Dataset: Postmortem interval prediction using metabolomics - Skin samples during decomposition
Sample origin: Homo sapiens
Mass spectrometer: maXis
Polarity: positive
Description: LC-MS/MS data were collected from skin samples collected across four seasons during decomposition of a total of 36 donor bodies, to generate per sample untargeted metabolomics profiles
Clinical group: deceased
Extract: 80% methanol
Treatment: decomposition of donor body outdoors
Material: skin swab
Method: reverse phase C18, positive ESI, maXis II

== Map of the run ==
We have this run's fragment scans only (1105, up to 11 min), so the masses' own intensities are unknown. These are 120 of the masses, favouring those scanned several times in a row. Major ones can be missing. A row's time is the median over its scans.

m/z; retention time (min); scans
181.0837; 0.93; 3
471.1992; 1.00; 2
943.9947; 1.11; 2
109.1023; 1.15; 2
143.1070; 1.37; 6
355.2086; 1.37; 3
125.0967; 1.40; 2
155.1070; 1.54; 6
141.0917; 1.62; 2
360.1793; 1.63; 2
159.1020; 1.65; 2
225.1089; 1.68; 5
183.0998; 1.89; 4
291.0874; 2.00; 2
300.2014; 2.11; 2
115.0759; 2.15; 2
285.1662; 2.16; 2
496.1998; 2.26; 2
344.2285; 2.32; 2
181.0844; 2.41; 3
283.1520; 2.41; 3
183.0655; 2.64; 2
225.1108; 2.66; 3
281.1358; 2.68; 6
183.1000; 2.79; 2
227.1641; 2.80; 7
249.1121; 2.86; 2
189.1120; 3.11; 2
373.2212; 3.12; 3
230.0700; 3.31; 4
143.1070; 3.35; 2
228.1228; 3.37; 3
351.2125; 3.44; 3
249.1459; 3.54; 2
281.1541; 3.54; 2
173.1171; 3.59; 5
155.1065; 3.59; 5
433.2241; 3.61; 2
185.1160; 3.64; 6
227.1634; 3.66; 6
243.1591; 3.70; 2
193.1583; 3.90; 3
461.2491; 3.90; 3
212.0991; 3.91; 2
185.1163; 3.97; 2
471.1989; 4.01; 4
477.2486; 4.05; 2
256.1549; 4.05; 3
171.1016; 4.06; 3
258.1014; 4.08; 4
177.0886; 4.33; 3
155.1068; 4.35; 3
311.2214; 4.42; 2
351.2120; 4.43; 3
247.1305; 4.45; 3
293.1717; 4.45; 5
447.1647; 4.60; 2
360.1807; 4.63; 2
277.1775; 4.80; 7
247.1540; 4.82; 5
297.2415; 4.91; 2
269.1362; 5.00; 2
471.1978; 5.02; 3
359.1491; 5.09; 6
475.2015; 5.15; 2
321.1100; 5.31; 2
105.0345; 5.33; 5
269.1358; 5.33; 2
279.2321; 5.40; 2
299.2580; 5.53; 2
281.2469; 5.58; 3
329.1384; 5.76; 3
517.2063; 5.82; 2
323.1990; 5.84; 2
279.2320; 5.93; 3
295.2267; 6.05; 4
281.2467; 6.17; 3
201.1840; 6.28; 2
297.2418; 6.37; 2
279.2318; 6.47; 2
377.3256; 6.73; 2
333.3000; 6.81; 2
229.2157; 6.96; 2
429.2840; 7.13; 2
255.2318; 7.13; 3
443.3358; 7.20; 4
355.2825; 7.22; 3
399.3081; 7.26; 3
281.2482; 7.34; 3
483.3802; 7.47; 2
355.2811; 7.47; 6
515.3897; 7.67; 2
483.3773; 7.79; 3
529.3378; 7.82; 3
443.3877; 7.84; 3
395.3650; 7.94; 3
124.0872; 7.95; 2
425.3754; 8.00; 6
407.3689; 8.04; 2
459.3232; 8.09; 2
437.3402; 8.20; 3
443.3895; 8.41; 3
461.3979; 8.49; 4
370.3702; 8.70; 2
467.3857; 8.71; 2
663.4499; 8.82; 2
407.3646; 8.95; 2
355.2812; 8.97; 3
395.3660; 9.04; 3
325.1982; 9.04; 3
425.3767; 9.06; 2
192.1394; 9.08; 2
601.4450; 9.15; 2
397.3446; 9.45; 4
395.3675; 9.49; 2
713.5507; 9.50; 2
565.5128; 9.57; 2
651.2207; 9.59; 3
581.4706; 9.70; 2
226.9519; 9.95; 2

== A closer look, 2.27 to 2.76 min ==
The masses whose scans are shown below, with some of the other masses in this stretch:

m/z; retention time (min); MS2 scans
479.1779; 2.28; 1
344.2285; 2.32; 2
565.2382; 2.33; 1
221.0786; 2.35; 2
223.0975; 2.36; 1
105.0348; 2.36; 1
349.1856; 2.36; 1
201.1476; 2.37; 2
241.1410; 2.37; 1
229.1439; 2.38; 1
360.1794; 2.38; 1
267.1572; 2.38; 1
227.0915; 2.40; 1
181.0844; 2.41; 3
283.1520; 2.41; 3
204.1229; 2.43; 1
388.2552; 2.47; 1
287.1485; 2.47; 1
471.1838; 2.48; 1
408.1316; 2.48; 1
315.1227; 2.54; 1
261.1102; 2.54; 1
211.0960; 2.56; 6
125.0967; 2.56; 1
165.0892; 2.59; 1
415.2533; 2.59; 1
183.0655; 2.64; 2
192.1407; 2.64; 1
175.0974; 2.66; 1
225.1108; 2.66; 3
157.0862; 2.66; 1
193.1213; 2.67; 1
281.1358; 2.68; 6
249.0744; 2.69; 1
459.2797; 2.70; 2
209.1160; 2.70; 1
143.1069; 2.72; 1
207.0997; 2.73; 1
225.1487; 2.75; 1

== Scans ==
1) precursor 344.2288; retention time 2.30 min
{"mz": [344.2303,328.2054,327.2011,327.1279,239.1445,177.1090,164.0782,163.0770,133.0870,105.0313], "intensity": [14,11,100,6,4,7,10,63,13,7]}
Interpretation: C14H30O8, seen as [M+NH4]+; assigned to heptaethylene glycol, OCCOCCOCCOCCOCCOCCOCCO. Likely class: Organooxygen compounds.
Ranked candidates for C14H30O8 [M+NH4]+:
heptaethylene glycol, OCCOCCOCCOCCOCCOCCOCCO (0.91)
none of these (0.09)

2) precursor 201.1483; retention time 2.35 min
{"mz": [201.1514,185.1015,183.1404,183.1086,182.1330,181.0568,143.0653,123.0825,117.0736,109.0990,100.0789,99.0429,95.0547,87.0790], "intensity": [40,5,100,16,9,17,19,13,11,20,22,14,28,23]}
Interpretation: Tentative composition C11H21O3+. This ion alone may not settle the call.

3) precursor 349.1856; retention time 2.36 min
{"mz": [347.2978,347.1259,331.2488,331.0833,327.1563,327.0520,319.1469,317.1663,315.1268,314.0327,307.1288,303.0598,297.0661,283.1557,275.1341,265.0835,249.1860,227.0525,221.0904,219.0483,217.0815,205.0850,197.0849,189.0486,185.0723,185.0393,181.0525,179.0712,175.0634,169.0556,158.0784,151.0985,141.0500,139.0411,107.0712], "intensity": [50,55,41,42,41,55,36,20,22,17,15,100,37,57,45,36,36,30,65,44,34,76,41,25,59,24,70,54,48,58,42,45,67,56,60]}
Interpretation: Comes out with scan 1, and the two masses fit one molecule, C14H30O8, as [M+NH4]+ there and [M+Na]+ here. So this ion is probably C14H30NaO8+.

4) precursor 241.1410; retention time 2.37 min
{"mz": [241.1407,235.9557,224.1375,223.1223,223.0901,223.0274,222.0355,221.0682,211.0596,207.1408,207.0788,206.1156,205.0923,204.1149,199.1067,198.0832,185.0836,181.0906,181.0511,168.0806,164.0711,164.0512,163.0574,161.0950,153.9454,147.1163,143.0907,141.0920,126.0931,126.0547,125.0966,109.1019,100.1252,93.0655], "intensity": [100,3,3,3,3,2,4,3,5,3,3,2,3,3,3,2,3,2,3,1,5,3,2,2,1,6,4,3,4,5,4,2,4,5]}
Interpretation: Low-mass fragments fit 126.0931 C7H12NO+.

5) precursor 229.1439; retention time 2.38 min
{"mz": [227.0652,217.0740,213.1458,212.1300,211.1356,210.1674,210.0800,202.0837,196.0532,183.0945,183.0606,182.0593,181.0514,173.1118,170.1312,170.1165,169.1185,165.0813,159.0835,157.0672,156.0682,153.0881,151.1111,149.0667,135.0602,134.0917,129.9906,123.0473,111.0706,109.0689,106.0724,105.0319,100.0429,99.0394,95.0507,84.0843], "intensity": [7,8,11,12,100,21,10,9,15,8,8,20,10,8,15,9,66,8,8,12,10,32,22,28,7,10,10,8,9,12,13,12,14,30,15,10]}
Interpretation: Precursor loses H2O to 211.1356. The ion is C12H21O4+. A better scan would help confirm this. Some main peaks are unassigned, so the spectrum may be mixed.

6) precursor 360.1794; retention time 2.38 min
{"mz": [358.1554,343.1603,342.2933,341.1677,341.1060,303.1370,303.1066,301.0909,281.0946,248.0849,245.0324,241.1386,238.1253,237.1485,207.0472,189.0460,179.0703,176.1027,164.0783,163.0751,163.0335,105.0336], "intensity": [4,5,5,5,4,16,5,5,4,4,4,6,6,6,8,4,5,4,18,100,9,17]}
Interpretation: Tentative composition C20H26NO5+.

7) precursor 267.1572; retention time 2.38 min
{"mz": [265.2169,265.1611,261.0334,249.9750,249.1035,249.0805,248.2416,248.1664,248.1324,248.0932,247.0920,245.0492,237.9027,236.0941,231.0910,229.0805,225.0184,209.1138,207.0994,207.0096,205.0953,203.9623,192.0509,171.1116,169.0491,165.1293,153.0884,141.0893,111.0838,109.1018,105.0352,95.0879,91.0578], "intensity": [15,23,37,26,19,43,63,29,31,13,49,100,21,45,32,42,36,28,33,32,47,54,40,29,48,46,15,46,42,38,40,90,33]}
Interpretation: Low-mass fragments fit 165.1293 C11H17O+, 109.1018 C8H13+.

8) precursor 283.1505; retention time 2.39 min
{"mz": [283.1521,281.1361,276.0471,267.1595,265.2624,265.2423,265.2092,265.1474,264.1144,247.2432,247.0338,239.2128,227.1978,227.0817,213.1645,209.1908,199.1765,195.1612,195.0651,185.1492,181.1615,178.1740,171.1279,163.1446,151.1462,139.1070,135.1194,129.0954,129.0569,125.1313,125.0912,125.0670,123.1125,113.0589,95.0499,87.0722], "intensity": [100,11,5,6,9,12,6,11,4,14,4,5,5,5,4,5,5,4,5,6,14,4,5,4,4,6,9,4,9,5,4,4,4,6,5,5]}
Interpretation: Tentative composition C15H23O5+. A better scan would help confirm this.

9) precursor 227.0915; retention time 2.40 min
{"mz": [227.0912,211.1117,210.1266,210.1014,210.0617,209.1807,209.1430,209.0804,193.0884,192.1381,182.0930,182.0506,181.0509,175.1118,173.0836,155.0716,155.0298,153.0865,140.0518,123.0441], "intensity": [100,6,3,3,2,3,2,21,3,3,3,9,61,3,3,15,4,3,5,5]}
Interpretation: Precursor loses H2O to 209.0804, C2H6O to 181.0509. Tentative composition C11H15O5+.

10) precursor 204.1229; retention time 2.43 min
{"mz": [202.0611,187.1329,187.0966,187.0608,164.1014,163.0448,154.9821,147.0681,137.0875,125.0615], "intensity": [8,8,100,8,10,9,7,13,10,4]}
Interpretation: Precursor loses NH3 to 187.0966. Tentative composition C9H18NO4+.

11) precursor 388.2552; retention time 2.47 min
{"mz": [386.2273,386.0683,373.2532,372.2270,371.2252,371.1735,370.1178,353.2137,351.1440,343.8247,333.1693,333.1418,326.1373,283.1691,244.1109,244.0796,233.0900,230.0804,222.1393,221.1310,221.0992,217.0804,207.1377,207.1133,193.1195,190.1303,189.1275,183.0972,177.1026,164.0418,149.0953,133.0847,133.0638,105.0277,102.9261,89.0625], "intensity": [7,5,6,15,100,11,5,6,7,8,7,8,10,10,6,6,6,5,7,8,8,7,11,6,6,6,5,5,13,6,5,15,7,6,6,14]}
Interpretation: Likely Octaethylene glycol, OCCOCCOCCOCCOCCOCCOCCOCCO (C16H34O9, [M+NH4]+). Likely class: Organooxygen compounds. A better scan would help confirm this.
Ranked candidates for C16H34O9 [M+NH4]+:
Octaethylene glycol, OCCOCCOCCOCCOCCOCCOCCOCCO (0.81)
none of these (0.19)

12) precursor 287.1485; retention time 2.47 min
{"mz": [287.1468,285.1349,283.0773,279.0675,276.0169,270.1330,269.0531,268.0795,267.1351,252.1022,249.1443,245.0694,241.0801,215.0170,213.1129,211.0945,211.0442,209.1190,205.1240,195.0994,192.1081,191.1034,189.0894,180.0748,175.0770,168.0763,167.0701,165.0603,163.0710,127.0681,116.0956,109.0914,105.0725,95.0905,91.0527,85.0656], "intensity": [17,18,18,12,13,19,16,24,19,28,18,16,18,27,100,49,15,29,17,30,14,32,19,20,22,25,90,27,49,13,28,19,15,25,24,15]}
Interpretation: The ion is C14H23O6+. A better scan would help confirm this. Some main peaks are unassigned, so the spectrum may be mixed.

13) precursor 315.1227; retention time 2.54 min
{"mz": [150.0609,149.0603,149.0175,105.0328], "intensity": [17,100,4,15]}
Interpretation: Likely Diethylene glycol dibenzoate, O=C(OCCOCCOC(=O)c1ccccc1)c1ccccc1 (C18H18O5, [M+H]+). A better scan would help confirm this.
Ranked candidates for C18H18O5 [M+H]+:
Diethylene glycol dibenzoate, O=C(OCCOCCOC(=O)c1ccccc1)c1ccccc1 (0.87)
none of these (0.13)

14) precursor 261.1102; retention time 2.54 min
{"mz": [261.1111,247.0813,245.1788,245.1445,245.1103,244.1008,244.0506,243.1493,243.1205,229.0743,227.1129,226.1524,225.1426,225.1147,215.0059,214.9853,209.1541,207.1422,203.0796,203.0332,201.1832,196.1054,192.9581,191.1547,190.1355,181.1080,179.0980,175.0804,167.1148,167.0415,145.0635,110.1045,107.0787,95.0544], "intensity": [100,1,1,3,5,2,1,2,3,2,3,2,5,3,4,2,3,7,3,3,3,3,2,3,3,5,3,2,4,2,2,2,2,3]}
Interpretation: Tentative composition C13H18NaO4+. This ion alone may not settle the call.

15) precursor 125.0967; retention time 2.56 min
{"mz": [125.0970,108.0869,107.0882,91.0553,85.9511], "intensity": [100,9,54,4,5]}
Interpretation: The ion is C8H13O+. A better scan would help confirm this.

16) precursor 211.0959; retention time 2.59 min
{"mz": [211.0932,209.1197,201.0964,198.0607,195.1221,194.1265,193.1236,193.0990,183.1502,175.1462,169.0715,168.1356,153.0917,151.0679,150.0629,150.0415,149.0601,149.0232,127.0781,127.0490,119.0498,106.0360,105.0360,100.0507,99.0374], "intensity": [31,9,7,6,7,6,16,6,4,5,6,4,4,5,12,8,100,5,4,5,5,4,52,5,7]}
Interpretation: Likely formula C11H14O4 ([M+H]+, ion C11H15O4+). Likely class: Benzene and substituted derivatives.
Ranked candidates for C11H14O4 [M+H]+:
2-(2-Hydroxyethoxy)ethyl benzoate, O=C(OCCOCCO)c1ccccc1 (0.45)
2-(methoxymethoxy)ethyl benzoate, COCOCCOC(=O)c1ccccc1 (0.16)
none of these (0.39)

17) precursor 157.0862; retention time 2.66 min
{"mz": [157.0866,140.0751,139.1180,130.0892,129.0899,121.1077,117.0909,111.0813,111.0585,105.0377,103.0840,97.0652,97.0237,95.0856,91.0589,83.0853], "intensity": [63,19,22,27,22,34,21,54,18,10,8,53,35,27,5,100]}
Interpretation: The ion is C8H13O3+.
Ranked candidates for C8H12O3 [M+H]+:
1,5-dimethyl-6,8-dioxabicyclo[3.2.1]octan-7-one, CC12CCCC(C)(O1)C(=O)O2 (0.17)
3,3,6-trimethyloxane-2,4-dione, CC1CC(=O)C(C)(C)C(=O)O1 (0.05)
1,4-dimethyl-6,8-dioxabicyclo[3.2.1]octan-7-one, CC1CCC2(C)OC1OC2=O (0.04)
none of these (0.74)

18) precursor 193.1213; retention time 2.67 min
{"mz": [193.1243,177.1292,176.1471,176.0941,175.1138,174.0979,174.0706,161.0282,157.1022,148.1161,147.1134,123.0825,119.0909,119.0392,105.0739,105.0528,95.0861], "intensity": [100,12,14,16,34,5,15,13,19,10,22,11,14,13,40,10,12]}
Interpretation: Precursor loses 2 H2O to 157.1022. Tentative composition C12H17O2+.

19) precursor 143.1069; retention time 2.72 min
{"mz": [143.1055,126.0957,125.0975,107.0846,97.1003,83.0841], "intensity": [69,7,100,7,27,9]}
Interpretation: The ion is C8H15O2+. Likely class: Lactones.

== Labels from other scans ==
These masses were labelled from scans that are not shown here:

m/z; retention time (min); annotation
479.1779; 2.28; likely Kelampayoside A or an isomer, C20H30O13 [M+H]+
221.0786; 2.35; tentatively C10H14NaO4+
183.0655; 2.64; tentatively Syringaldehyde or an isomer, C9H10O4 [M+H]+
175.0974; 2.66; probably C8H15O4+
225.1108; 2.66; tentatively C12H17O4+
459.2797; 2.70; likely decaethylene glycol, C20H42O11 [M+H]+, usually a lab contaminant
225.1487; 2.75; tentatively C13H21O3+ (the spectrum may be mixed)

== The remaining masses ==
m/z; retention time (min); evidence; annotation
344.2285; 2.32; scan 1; heptaethylene glycol, C14H30O8 [M+NH4]+, usually a lab contaminant
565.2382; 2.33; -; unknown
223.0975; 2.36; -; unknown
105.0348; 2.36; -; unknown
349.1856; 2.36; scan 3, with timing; probably [M+Na]+ of the molecule that gives 344.2285 (heptaethylene glycol), usually a lab contaminant
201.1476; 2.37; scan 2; tentatively C11H21O3+
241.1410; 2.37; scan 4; unknown
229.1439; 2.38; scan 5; probably C12H21O4+ (the spectrum may be mixed)
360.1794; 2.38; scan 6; tentatively C20H26NO5+
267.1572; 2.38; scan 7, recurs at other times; unknown (perhaps background, or a peak's tail)
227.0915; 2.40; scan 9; tentatively C11H15O5+
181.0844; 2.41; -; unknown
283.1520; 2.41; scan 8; tentatively C15H23O5+
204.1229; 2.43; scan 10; tentatively C9H18NO4+
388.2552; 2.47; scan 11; likely Octaethylene glycol, C16H34O9 [M+NH4]+, usually a lab contaminant
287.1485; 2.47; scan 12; probably C14H23O6+ (the spectrum may be mixed)
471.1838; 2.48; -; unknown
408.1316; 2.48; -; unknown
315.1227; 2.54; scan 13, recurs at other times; likely Diethylene glycol dibenzoate, C18H18O5 [M+H]+, usually a lab contaminant (perhaps background, or a peak's tail)
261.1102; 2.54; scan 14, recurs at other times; tentatively C13H18NaO4+ (perhaps background, or a peak's tail)
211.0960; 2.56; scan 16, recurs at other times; probably C11H14O4 [M+H]+ (perhaps background, or a peak's tail)
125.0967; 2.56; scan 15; probably C8H13O+
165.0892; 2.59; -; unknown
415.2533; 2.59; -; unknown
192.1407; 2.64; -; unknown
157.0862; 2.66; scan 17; C8H13O3+
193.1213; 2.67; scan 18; tentatively C12H17O2+
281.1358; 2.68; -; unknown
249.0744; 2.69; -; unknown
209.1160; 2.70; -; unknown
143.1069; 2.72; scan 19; C8H15O2+
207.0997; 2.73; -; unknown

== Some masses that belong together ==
- At 2.32 min, 2 masses probably come from one molecule, heptaethylene glycol (C14H30O8), usually a lab contaminant: 344.2285 [M+NH4]+ and 349.1856 [M+Na]+.